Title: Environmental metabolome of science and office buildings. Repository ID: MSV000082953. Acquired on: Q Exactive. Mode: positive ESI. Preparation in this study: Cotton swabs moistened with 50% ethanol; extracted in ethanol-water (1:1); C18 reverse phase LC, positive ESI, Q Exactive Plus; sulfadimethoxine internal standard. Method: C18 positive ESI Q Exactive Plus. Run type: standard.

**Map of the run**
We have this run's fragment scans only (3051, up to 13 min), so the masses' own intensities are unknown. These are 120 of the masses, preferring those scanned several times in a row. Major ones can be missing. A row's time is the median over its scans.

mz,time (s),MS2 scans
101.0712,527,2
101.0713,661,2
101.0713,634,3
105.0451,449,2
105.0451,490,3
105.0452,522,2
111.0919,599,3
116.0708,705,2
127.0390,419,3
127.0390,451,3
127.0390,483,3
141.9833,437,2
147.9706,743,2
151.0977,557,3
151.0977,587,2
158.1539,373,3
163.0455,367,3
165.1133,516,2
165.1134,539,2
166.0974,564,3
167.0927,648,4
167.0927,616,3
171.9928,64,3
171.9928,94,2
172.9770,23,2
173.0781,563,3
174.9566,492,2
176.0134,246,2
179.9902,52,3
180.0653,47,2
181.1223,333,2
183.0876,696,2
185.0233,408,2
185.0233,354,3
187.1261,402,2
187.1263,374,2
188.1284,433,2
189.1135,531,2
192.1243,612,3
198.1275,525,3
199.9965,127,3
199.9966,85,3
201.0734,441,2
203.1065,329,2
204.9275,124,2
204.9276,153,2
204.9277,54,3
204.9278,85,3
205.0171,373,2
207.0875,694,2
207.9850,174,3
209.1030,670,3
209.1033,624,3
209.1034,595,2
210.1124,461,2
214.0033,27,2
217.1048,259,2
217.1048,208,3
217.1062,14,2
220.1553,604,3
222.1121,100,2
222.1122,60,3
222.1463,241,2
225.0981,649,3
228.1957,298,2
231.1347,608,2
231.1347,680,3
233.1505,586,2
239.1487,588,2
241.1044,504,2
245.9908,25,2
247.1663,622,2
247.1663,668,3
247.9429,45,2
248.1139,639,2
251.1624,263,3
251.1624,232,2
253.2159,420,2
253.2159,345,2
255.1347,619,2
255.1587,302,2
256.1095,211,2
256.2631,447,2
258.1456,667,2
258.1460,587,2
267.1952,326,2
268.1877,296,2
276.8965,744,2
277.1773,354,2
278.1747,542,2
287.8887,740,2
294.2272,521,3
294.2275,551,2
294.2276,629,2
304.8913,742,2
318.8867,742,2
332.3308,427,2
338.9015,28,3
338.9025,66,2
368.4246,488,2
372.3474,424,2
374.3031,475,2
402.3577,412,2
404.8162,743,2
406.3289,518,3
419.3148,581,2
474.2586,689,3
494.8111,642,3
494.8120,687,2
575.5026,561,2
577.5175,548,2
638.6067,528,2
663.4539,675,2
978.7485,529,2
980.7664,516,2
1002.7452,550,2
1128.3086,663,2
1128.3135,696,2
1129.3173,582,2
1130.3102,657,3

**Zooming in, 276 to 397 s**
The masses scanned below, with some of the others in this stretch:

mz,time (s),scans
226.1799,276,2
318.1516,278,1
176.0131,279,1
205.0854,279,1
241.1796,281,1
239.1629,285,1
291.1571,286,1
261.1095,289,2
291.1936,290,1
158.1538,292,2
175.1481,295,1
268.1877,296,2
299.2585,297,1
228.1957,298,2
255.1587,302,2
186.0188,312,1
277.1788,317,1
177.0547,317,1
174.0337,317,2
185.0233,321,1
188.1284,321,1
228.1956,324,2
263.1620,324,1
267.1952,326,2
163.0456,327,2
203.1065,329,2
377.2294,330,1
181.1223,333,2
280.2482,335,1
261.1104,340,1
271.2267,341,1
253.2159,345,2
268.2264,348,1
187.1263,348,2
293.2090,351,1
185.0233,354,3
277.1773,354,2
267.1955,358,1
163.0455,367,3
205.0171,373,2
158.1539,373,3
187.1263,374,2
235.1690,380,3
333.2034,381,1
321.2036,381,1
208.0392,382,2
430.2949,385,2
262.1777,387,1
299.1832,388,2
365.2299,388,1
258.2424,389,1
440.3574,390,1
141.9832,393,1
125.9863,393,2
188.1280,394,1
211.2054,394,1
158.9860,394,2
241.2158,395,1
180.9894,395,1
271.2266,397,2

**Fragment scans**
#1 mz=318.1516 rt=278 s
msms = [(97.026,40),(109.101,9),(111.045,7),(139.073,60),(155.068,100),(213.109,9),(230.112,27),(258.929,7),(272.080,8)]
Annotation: Low-mass fragments fit 109.101 C8H13+. Formula candidates: C12H25NNaO7+, score 0.12. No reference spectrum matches.

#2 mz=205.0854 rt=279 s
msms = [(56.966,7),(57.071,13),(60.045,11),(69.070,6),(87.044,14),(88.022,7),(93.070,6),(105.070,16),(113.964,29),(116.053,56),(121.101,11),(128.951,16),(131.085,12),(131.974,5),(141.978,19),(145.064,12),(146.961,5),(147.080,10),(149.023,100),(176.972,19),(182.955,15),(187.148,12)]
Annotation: Tentative composition C12H13O3+. Another ion of the same compound would help confirm this.
Fragment ions:
  149.023 = C8H5O3+ (loss of C4H8)
  147.080 = C10H11O+ (loss of C2H2O2)
  145.064 = C10H9O+ (loss of C2H4O2)
  131.085 = C10H11+ (loss of C2H2O3)
  121.101 = C9H13+ (loss of C3O3)
  105.070 = C8H9+
  93.070 = C7H9+
  87.044 = C4H7O2+
  69.070 = C5H9+
  57.071 = C4H9+

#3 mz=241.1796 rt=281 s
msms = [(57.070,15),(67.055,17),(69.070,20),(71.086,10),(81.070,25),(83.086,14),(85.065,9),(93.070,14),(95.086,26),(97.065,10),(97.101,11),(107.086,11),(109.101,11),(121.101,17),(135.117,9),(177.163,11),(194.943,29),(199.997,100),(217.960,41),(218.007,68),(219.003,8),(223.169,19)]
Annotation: Tentative composition C14H25O3+. Another ion of the same compound would help confirm this.

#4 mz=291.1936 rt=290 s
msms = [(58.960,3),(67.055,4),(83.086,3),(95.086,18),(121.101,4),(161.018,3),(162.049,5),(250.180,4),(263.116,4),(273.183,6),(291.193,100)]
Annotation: Mass differences fit H2O to 273.183. Low-mass fragments fit 121.101 C9H13+, 95.086 C7H11+, 67.055 C5H7+. No confident formula. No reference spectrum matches.

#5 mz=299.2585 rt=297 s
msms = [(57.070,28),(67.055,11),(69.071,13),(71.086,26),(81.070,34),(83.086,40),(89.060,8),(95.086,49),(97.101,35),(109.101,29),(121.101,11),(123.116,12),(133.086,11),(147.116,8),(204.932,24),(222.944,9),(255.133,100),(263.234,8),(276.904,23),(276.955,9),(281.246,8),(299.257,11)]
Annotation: The ion is C18H35O3+.
Fragment ions:
  299.257 = C18H35O3+ (precursor)
  147.116 = C11H15+
  123.116 = C9H15+
  121.101 = C9H13+
  109.101 = C8H13+
  97.101 = C7H13+
  95.086 = C7H11+
  83.086 = C6H11+
  81.070 = C6H9+
  71.086 = C5H11+
  69.071 = C5H9+
  67.055 = C5H7+
  57.070 = C4H9+
Possible structures for C18H34O3 [M+H]+ (probability):
  FA 18:1+1O, CCCCCCCCC1OC1CCCCCCCC(=O)O, p=0.10
  10-Oxooctadecanoic acid, CCCCCCCCC(=O)CCCCCCCCC(=O)O, p=0.05
  none of these, p=0.85

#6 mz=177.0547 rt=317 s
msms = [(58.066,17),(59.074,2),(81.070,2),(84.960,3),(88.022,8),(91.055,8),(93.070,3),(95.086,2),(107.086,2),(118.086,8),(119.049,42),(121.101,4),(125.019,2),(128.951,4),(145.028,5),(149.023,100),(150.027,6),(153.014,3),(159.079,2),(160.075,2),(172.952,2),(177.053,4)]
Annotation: The ion is C10H9O3+. This scan alone may not settle the call.
Fragment ions:
  149.023 = C8H5O3+ (loss of C2H4)
  145.028 = C9H5O2+ (loss of CH4O)
  119.049 = C8H7O+ (loss of C2H2O2)
  91.055 = C7H7+ (loss of C3H2O3)

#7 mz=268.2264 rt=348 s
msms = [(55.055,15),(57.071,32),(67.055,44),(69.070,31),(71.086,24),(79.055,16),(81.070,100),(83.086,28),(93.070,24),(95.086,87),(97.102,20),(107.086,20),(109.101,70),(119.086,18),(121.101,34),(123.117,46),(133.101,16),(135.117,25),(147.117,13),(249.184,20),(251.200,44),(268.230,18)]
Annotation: Tentative composition C16H30NO2+.
Fragment ions:
  268.230 = C16H30NO2+ (precursor)
  147.117 = C11H15+
  135.117 = C10H15+
  133.101 = C10H13+
  123.117 = C9H15+
  121.101 = C9H13+
  119.086 = C9H11+
  109.101 = C8H13+
  107.086 = C8H11+
  97.102 = C7H13+
  95.086 = C7H11+
  93.070 = C7H9+
  83.086 = C6H11+
  81.070 = C6H9+
  79.055 = C6H7+
  71.086 = C5H11+
  69.070 = C5H9+
  67.055 = C5H7+
  57.071 = C4H9+
  55.055 = C4H7+

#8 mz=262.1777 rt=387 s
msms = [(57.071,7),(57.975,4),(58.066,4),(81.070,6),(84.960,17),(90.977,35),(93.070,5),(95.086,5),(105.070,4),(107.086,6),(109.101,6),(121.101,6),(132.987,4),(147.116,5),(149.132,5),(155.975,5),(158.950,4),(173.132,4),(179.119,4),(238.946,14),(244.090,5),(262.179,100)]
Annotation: Low-mass fragments fit 121.101 C9H13+, 109.101 C8H13+, 107.086 C8H11+, 95.086 C7H11+, 93.070 C7H9+, 81.070 C6H9+, 57.071 C4H9+. No confident formula. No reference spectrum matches.

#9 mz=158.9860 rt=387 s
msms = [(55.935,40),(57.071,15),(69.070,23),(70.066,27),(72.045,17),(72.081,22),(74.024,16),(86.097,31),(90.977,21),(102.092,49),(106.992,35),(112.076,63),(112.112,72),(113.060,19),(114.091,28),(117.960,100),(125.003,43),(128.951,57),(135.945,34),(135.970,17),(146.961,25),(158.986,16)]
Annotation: Reads as inorganic or metal-containing ion. This scan alone may not settle the call.

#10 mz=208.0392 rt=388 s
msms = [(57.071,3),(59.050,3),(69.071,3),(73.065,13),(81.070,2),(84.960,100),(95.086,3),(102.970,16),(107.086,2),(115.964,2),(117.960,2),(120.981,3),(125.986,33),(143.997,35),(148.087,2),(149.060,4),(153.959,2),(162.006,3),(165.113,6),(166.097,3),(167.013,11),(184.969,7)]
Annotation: Probably not a sample metabolite as such: calcium adduct ion, CaC7H10N3O2+.

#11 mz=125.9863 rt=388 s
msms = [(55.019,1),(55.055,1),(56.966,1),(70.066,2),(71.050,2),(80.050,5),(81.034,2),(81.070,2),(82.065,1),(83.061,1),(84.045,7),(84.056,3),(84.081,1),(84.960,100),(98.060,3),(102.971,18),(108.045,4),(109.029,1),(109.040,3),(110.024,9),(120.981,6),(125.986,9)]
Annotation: Probably not a sample metabolite as such: calcium adduct ion, CaC3H4NO2+.

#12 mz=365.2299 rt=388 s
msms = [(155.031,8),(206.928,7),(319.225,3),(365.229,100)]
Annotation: Ion C19H34NaO5+, likely [M+Na]+ of C19H34O5; structure open. This scan alone may not settle the call.
Fragment ions:
  365.229 = C19H34NaO5+ (precursor)
  319.225 = C18H32NaO3+ (loss of CH2O2)
  155.031 = C5H8NaO4+

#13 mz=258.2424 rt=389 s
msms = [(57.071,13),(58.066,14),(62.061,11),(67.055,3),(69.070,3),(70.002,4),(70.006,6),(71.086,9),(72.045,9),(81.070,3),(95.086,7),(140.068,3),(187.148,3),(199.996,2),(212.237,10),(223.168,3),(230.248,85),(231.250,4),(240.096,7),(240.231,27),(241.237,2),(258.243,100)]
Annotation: Ion C15H32NO2+, likely [M+H]+ of C15H31NO2; structure open.
Fragment ions:
  258.243 = C15H32NO2+ (precursor)
  230.248 = C14H32NO+ (loss of CO)
  212.237 = C14H30N+ (loss of CH2O2)
  95.086 = C7H11+
  72.045 = C3H6NO+
  71.086 = C5H11+
  62.061 = C2H8NO+
  58.066 = C3H8N+
  57.071 = C4H9+
Possible structures for C15H31NO2 [M+H]+ (probability):
  CCCCCCCCCCCCN(C=O)CCO (in silico), p=0.20
  none of these, p=0.80

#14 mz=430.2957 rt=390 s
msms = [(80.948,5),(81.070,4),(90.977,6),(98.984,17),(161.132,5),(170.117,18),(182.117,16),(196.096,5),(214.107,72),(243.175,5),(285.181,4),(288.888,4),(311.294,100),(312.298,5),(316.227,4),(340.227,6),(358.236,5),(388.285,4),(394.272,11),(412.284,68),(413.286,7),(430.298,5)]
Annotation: The ion is C26H40NO4+.

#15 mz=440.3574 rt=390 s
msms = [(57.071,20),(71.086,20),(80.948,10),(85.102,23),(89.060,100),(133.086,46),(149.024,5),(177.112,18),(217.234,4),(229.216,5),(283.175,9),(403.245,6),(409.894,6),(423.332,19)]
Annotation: [M+NH4]+ of C22H46O7; a weak lead is CCCCCCCCCCOCCOCCOCCOCCOCCOCCO or something close to it.
Fragment ions:
  423.332 = C22H47O7+ (loss of NH3)
  283.175 = C12H27O7+
  177.112 = C8H17O4+
  133.086 = C6H13O3+
  89.060 = C4H9O2+
  85.102 = C6H13+
  71.086 = C5H11+
  57.071 = C4H9+

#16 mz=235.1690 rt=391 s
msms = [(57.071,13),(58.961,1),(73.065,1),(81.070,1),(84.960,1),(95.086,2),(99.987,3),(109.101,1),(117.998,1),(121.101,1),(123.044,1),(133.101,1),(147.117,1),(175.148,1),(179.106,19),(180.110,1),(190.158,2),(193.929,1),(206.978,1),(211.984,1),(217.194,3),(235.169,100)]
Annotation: [M+H]+ of C15H22O2; a weak lead is 3,5-Ditert-butyl-4-hydroxybenzaldehyde, CC(C)(C)c1cc(C=O)cc(C(C)(C)C)c1O or something close to it.
Fragment ions:
  235.169 = C15H23O2+ (precursor)
  179.106 = C11H15O2+ (loss of C4H8)
  123.044 = C7H7O2+
  121.101 = C9H13+
  109.101 = C8H13+
  95.086 = C7H11+
  81.070 = C6H9+
  73.065 = C4H9O+
  57.071 = C4H9+
Possible structures for C15H22O2 [M+H]+ (probability):
  3,5-Ditert-butyl-4-hydroxybenzaldehyde, CC(C)(C)c1cc(C=O)cc(C(C)(C)C)c1O, p=0.42
  3,5-Di-tert-butylsalicylaldehyde, CC(C)(C)c1cc(C=O)c(O)c(C(C)(C)C)c1, p=0.06
  none of these, p=0.52

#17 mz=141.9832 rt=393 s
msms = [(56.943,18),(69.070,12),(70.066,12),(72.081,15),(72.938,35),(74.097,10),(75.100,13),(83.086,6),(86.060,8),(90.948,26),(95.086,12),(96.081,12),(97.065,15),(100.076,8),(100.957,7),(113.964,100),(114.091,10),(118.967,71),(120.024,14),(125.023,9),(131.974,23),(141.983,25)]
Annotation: Probably not a sample metabolite as such: chromium adduct ion, CrC2H6N2O2+.

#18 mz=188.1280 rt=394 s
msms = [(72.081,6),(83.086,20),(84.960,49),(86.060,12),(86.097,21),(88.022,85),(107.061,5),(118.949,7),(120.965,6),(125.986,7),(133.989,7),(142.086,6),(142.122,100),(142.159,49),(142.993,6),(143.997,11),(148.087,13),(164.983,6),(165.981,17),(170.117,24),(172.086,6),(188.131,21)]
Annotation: Ion C9H18NO3+, likely [M+H]+ of C9H17NO3; structure open.

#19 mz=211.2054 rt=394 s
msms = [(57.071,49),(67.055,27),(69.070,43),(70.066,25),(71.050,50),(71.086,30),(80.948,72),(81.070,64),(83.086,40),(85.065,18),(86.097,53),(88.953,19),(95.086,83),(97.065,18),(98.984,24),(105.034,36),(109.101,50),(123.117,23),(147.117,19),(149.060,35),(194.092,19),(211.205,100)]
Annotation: Low-mass fragments fit 123.117 C9H15+, 109.101 C8H13+, 97.065 C6H9O+, 95.086 C7H11+, 85.065 C5H9O+, 83.086 C6H11+, 81.070 C6H9+, 71.086 C5H11+, 71.050 C4H7O+, 69.070 C5H9+, 67.055 C5H7+, 57.071 C4H9+. No confident formula. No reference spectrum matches.

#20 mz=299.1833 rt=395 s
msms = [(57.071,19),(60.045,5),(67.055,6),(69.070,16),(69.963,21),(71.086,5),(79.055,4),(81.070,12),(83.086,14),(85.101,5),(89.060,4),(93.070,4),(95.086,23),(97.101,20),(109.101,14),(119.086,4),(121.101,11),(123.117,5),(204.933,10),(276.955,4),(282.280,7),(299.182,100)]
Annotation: Low-mass fragments fit 123.117 C9H15+, 121.101 C9H13+, 119.086 C9H11+, 109.101 C8H13+, 97.101 C7H13+, 95.086 C7H11+, 93.070 C7H9+, 89.060 C4H9O2+, 85.101 C6H13+, 83.086 C6H11+, 81.070 C6H9+, 79.055 C6H7+, 71.086 C5H11+, 69.070 C5H9+, 67.055 C5H7+, 57.071 C4H9+. Commonly read as 89.060 (polyethylene glycol unit), though other structures fit. No confident formula. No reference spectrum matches.

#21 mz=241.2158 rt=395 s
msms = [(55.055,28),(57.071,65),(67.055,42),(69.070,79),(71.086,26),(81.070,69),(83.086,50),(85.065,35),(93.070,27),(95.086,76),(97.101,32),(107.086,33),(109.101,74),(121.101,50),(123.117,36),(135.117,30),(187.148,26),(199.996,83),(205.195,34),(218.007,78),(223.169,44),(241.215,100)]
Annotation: Ion C15H29O2+, likely [M+H]+ of C15H28O2; structure open.
Fragment ions:
  241.215 = C15H29O2+ (precursor)
  205.195 = C15H25+ (loss of 2 H2O)
  123.117 = C9H15+
  121.101 = C9H13+
  109.101 = C8H13+
  107.086 = C8H11+
  97.101 = C7H13+
  95.086 = C7H11+
  93.070 = C7H9+
  85.065 = C5H9O+
  83.086 = C6H11+
  81.070 = C6H9+
  71.086 = C5H11+
  69.070 = C5H9+
  67.055 = C5H7+
  57.071 = C4H9+
  55.055 = C4H7+

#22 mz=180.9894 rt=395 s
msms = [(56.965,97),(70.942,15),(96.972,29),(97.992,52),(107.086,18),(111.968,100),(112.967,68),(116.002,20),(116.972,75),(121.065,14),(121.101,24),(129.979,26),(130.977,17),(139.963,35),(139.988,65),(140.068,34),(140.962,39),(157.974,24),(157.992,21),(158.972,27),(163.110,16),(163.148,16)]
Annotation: Probably not a sample metabolite as such: calcium adduct ion, CaC3H6N2O3Na+.

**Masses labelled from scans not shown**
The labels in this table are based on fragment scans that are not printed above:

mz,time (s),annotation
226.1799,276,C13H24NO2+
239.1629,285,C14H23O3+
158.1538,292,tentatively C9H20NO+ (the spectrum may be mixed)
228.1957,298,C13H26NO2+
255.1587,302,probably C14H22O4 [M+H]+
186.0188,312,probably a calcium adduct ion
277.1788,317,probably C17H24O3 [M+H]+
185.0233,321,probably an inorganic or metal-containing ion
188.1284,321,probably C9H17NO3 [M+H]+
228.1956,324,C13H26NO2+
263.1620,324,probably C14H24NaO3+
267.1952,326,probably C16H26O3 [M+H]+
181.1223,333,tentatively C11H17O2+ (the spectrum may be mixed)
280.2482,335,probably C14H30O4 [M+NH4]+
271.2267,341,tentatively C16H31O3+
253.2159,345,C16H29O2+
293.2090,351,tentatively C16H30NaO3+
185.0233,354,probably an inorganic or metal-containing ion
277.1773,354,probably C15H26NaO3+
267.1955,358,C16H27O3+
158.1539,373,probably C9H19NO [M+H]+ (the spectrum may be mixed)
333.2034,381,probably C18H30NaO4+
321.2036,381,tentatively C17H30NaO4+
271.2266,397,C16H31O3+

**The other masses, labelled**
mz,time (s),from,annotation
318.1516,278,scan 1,unknown
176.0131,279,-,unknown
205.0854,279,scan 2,tentatively C12H13O3+
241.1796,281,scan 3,tentatively C14H25O3+
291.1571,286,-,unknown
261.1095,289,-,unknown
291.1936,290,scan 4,unknown
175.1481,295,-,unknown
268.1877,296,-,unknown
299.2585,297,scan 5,C18H35O3+
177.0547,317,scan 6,probably C10H9O3+
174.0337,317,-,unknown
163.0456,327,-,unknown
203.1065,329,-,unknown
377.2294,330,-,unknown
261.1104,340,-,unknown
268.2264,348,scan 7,tentatively C16H30NO2+
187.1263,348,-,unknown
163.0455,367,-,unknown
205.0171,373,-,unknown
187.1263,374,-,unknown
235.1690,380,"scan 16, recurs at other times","tentatively 3,5-Ditert-butyl-4-hydroxybenzaldehyde or an isomer, C15H22O2 [M+H]+, usually a lab contaminant (perhaps background, or a peak's tail)"
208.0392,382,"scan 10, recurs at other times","probably a calcium adduct ion (perhaps background, or a peak's tail)"
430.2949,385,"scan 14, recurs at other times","probably C26H40NO4+ (perhaps background, or a peak's tail)"
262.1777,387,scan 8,unknown
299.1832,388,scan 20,unknown
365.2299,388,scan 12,probably C19H34O5 [M+Na]+
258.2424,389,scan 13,probably C15H31NO2 [M+H]+
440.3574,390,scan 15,"tentatively CCCCCCCCCCOCCOCCOCCOCCOCCOCCO or an isomer, C22H46O7 [M+NH4]+, usually a lab contaminant"
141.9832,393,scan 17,probably a chromium adduct ion
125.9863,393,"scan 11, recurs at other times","probably a calcium adduct ion (perhaps background, or a peak's tail)"
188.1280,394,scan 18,probably C9H17NO3 [M+H]+
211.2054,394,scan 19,unknown
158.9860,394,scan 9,probably an inorganic or metal-containing ion
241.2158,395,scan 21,probably C15H28O2 [M+H]+
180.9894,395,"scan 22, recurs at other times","probably a calcium adduct ion (perhaps background, or a peak's tail)"